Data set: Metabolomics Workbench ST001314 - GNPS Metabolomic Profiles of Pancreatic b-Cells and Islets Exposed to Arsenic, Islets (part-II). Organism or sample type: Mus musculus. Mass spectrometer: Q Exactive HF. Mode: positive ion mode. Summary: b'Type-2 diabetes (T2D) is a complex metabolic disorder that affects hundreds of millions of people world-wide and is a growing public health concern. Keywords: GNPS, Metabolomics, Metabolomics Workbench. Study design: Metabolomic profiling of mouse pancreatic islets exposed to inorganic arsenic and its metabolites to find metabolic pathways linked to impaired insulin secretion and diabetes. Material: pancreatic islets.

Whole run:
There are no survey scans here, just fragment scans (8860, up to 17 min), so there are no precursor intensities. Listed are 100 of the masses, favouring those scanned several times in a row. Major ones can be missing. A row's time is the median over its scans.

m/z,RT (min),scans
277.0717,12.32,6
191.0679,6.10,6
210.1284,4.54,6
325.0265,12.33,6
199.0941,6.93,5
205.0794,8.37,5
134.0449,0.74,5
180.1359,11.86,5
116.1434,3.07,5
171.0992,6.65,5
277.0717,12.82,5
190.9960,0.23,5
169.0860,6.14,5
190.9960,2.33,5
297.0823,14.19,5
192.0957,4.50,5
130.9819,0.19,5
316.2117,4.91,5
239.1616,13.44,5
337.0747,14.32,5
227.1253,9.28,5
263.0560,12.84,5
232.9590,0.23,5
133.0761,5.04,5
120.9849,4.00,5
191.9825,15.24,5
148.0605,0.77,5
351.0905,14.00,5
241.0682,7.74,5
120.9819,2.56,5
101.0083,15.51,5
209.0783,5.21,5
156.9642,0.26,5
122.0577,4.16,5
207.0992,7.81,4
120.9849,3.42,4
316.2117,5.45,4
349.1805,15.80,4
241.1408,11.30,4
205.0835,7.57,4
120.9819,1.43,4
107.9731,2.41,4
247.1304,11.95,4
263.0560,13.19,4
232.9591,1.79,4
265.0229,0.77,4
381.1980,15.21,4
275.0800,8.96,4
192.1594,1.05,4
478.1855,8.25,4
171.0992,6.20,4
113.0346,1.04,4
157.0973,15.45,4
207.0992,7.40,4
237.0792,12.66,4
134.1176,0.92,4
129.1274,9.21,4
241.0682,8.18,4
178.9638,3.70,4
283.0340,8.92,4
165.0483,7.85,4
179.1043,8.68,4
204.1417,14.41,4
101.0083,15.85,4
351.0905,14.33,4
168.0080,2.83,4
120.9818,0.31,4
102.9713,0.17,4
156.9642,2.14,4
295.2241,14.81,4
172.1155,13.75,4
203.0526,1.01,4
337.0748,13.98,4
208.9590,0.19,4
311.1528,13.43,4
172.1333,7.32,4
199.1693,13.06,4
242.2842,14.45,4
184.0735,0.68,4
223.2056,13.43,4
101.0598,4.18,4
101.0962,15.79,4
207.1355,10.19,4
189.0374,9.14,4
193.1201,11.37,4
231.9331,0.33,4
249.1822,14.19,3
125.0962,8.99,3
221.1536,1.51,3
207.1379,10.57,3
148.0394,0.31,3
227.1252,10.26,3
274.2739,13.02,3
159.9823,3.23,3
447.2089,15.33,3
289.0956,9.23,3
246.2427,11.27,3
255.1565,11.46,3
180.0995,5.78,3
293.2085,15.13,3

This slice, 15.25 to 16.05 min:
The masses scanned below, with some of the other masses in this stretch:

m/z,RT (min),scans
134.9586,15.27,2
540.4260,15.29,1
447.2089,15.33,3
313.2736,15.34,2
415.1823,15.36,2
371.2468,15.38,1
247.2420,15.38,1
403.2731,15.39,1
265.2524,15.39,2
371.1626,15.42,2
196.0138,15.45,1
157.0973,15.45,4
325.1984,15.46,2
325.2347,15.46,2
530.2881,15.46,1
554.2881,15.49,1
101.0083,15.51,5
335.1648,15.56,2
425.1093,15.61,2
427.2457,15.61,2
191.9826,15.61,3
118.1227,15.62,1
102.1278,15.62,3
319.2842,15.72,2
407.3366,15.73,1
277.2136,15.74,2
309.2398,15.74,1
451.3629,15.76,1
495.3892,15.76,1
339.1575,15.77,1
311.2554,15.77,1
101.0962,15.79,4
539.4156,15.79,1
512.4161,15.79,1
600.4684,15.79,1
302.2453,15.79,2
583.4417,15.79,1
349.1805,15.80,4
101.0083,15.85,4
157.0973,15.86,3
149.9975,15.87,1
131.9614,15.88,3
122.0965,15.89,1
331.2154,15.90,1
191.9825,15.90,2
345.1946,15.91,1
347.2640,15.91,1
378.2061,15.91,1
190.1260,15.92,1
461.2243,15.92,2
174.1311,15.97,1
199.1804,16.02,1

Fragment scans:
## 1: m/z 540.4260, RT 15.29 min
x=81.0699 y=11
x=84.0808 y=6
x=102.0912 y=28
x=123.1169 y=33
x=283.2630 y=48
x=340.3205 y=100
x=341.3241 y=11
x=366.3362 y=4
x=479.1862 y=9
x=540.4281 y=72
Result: C31H58NO6+; most likely C31H57NO6 as [M+H]+. No structure assigned.
Ranked candidates for C31H57NO6 [M+H]+:
  0.23 CCCCCCCCCCCCCCCC(=O)OCCN1C(C)(C)CC(OC(=O)CCC(=O)O)CC1(C)C (in silico)
  0.77 other
Fragment ions:
  81.0699: C6H9+
  84.0808: C5H10N+
  102.0912: C5H12NO+
  123.1169: C9H15+
  283.2630: C18H35O2+
  340.3205: C21H42NO2+
  366.3362: C23H44NO2+
  540.4281: C31H58NO6+ precursor

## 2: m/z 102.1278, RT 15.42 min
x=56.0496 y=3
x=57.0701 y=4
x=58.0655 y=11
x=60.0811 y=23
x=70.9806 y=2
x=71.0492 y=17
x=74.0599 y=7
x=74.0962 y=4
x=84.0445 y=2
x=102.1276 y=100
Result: Composition C6H16N+; not identified further. Class: Organonitrogen compounds.
Fragment ions:
  57.0701: C4H9+ loss of C2H7N
  58.0655: C3H8N+ loss of C3H8
  60.0811: C3H10N+ loss of C3H6
  74.0962: C4H12N+ loss of C2H4
  102.1276: C6H16N+ precursor

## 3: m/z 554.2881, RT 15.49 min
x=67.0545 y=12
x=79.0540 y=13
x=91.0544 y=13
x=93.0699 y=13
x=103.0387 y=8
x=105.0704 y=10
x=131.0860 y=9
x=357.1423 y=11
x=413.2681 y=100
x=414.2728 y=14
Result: Ion C28H45NO8P+; neutral C28H44NO8P, RDBE 8; structure open.
Fragment ions:
  67.0545: C5H7+
  79.0540: C6H7+
  91.0544: C7H7+
  93.0699: C7H9+
  103.0387: C4H7O3+
  105.0704: C8H9+
  131.0860: C10H11+
  413.2681: C26H37O4+

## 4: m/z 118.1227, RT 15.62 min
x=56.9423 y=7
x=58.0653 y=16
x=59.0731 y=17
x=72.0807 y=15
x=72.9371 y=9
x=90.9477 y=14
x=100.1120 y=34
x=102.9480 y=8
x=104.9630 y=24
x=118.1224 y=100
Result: Composition C6H16NO+; not identified further.
Ranked candidates for C6H15NO [M+H]+:
  0.38 N,N-Diethylethanolamine, CCN(CC)CCO
  0.62 other
Fragment ions:
  58.0653: C3H8N+ loss of C3H8O
  72.0807: C4H10N+ loss of C2H6O
  100.1120: C6H14N+ loss of H2O
  118.1224: C6H16NO+ precursor

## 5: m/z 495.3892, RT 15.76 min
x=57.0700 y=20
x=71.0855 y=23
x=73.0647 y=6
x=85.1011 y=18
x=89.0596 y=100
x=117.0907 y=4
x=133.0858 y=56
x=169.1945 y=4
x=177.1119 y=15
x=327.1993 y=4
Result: Composition C26H55O8+; not identified further.
Fragment ions:
  57.0700: C4H9+
  71.0855: C5H11+
  73.0647: C4H9O+
  85.1011: C6H13+
  89.0596: C4H9O2+
  133.0858: C6H13O3+
  177.1119: C8H17O4+

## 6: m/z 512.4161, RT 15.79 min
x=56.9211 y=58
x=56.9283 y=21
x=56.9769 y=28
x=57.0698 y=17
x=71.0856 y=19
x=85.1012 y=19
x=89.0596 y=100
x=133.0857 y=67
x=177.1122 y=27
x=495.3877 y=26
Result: [M+NH4]+ of C26H54O8; a weak lead is Dodecylheptaglycol, CCCCCCCCCCCCOCCOCCOCCOCCOCCOCCOCCO or something close to it. Class: Organooxygen compounds.
Fragment ions:
  57.0698: C4H9+
  71.0856: C5H11+
  85.1012: C6H13+
  89.0596: C4H9O2+
  133.0857: C6H13O3+
  177.1122: C8H17O4+
  495.3877: C26H55O8+ loss of NH3

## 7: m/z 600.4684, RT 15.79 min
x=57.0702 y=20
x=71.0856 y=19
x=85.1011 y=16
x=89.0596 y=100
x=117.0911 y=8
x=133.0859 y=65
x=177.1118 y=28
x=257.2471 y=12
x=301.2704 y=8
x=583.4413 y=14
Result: Putatively Polidocanol (C30H62O10, [M+NH4]+): CCCCCCCCCCCCOCCOCCOCCOCCOCCOCCOCCOCCOCCO The spectrum does not place double bonds or branches.
Fragment ions:
  57.0702: C4H9+
  71.0856: C5H11+
  85.1011: C6H13+
  89.0596: C4H9O2+
  117.0911: C6H13O2+
  133.0859: C6H13O3+
  177.1118: C8H17O4+
  257.2471: C16H33O2+
  583.4413: C30H63O10+ loss of NH3

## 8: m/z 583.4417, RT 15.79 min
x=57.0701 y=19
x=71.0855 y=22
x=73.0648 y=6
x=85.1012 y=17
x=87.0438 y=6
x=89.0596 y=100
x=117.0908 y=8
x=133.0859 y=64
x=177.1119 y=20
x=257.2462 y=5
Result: Comes out with scan 7, and together they fit one molecule, C30H62O10, as [M+NH4]+ there and [M+H]+ here. Likely Polidocanol, CCCCCCCCCCCCOCCOCCOCCOCCOCCOCCOCCOCCOCCO or a close isomer (C30H62O10, [M+H]+). Class: Organooxygen compounds.
Fragment ions:
  57.0701: C4H9+
  71.0855: C5H11+
  73.0648: C4H9O+
  85.1012: C6H13+
  87.0438: C4H7O2+
  89.0596: C4H9O2+
  117.0908: C6H13O2+
  133.0859: C6H13O3+
  177.1119: C8H17O4+

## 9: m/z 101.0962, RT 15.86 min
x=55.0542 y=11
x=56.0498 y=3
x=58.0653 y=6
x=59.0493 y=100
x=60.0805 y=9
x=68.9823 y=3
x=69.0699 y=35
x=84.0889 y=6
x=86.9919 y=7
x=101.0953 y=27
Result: Composition C6H13O+; not identified further. Class: Organooxygen compounds.
Fragment ions:
  55.0542: C4H7+ loss of C2H6O
  59.0493: C3H7O+ loss of C3H6
  69.0699: C5H9+ loss of CH4O
  101.0953: C6H13O+ precursor

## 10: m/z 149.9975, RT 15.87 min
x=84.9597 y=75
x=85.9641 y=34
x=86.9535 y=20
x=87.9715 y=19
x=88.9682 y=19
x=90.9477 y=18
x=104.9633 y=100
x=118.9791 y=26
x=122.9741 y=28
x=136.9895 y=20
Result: Reads as inorganic or metal-containing ion.

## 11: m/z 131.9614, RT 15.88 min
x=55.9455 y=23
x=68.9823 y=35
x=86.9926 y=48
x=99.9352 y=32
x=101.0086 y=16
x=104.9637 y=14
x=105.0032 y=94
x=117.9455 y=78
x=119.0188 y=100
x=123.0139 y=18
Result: Mass differences fit CH4O to 99.9352.

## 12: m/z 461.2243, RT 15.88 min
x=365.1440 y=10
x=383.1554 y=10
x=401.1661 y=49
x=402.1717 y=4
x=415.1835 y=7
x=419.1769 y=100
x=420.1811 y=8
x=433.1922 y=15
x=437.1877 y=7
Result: Mass differences fit C2H4 to 433.1922, C3H6 to 419.1769. Ranked ion formulas (unconfirmed): C19H41O8S2+ 0.09.

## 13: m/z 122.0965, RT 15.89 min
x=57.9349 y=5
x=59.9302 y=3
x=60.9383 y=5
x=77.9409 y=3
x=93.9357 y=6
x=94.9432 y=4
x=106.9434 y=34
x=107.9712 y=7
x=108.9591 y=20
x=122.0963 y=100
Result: Best ion formula, uncertain: C8H12N+. The call may need more than this one scan.

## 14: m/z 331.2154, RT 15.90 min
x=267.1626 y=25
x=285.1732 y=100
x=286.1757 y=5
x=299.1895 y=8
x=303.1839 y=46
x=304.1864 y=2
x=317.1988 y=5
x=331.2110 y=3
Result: Mass differences fit C2H4 to 303.1839, C2H6O to 285.1732.

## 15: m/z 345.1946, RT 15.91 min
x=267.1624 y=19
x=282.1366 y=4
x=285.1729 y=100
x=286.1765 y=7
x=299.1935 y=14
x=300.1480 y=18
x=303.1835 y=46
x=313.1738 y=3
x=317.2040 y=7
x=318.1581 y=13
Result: Mass differences fit C2H2O to 303.1835, C2H4O2 to 285.1729.

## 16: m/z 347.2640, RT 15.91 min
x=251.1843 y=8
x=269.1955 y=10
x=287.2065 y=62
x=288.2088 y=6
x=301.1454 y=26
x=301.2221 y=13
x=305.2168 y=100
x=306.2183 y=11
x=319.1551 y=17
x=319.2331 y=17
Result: Mass differences fit C2H4 to 319.2331, C3H6 to 305.2168, C2H6O to 301.2221.

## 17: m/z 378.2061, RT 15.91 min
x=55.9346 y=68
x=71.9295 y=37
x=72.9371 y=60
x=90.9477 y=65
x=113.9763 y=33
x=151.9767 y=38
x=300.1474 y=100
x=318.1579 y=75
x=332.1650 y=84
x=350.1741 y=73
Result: Likely iron adduct ion: FeC18H37NO2Na+.

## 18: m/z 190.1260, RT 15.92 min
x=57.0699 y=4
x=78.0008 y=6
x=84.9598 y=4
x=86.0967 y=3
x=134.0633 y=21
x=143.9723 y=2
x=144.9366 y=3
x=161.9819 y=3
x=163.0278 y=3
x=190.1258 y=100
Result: Best ion formula, uncertain: C9H20NOS+.
Fragment ions:
  57.0699: C4H9+
  78.0008: CH4NOS+
  86.0967: C5H12N+
  134.0633: C5H12NOS+ loss of C4H8
  190.1258: C9H20NOS+ precursor

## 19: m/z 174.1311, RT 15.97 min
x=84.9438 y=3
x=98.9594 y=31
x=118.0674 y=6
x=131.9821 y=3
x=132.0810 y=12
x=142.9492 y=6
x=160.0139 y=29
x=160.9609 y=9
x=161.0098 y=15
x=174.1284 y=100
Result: Mass differences fit C4H8 to 118.0674.

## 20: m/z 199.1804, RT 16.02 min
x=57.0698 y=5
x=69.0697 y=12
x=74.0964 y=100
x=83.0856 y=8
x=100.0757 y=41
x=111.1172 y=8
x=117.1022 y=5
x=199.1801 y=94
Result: C11H23N2O+; most likely C11H22N2O as [M+H]+. No structure assigned. Class: Organic carbonic acids and derivatives.
Ranked candidates for C11H22N2O [M+H]+:
  0.20 3-cyclohexyl-1,1-diethylurea, CCN(CC)C(=O)NC1CCCCC1
  0.80 other
Fragment ions:
  57.0698: C4H9+
  69.0697: C5H9+
  74.0964: C4H12N+
  83.0856: C6H11+
  100.0757: C5H10NO+ loss of C6H13N
  111.1172: C8H15+ loss of C3H8N2O
  117.1022: C5H13N2O+ loss of C6H10
  199.1801: C11H23N2O+ precursor

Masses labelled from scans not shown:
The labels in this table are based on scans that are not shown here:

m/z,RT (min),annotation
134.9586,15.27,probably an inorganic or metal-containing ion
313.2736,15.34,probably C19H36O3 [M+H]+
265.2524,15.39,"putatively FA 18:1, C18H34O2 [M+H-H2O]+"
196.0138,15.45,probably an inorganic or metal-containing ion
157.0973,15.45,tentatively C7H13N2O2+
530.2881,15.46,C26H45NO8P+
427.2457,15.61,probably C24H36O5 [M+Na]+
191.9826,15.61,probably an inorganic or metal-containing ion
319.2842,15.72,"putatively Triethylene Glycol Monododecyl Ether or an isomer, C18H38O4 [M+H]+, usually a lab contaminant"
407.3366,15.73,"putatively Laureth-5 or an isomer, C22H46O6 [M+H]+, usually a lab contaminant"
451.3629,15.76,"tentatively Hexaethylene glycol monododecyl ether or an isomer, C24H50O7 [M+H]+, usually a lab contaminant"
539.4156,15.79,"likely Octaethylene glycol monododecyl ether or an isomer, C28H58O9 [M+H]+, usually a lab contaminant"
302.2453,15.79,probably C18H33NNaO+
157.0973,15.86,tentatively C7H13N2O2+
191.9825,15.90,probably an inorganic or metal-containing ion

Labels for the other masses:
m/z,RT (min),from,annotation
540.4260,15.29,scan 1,probably C31H57NO6 [M+H]+
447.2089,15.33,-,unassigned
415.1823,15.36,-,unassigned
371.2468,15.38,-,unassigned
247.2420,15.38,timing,probably [M+H-2H2O]+ of the molecule that gives 265.2524 (putatively FA 18:1)
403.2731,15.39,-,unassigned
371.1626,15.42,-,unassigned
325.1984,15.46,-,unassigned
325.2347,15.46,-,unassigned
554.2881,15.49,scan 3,C28H45NO8P+
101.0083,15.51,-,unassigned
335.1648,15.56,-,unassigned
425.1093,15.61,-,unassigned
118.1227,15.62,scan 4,C6H16NO+
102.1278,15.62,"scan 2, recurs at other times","C6H16N+ (perhaps background, or a peak's tail)"
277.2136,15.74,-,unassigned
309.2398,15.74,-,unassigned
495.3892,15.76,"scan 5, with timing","probably [M+H]+ of the molecule that gives 512.4161 (tentatively Dodecylheptaglycol or an isomer), usually a lab contaminant"
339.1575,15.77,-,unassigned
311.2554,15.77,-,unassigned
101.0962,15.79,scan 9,C6H13O+
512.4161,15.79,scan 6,"tentatively Dodecylheptaglycol or an isomer, C26H54O8 [M+NH4]+, usually a lab contaminant"
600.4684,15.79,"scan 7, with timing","probably [M+NH4]+ of the molecule that gives 583.4417 (likely Polidocanol or an isomer), usually a lab contaminant"
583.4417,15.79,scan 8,"likely Polidocanol or an isomer, C30H62O10 [M+H]+, usually a lab contaminant"
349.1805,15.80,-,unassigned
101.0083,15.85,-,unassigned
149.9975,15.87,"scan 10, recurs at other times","probably an inorganic or metal-containing ion (perhaps background, or a peak's tail)"
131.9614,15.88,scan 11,unassigned
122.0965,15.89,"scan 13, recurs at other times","tentatively C8H12N+ (perhaps background, or a peak's tail)"
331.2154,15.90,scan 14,unassigned
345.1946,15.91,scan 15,unassigned
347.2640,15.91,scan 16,unassigned
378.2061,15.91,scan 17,probably an iron adduct ion
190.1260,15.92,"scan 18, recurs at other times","tentatively C9H20NOS+ (perhaps background, or a peak's tail)"
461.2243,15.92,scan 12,unassigned
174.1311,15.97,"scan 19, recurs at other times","unassigned (perhaps background, or a peak's tail)"
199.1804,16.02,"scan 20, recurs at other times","probably C11H22N2O [M+H]+ (perhaps background, or a peak's tail)"

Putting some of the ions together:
- At 15.39 min, 2 masses probably come from one molecule, putatively FA 18:1 (C18H34O2): 265.2524 [M+H-H2O]+ and 247.2420 [M+H-2H2O]+.
- At 15.79 min, 2 masses probably come from one molecule, tentatively Dodecylheptaglycol or an isomer (C26H54O8), usually a lab contaminant: 512.4161 [M+NH4]+ and 495.3892 [M+H]+.
- At 15.79 min, 2 masses probably come from one molecule, likely Polidocanol or an isomer (C30H62O10), usually a lab contaminant: 583.4417 [M+H]+ and 600.4684 [M+NH4]+.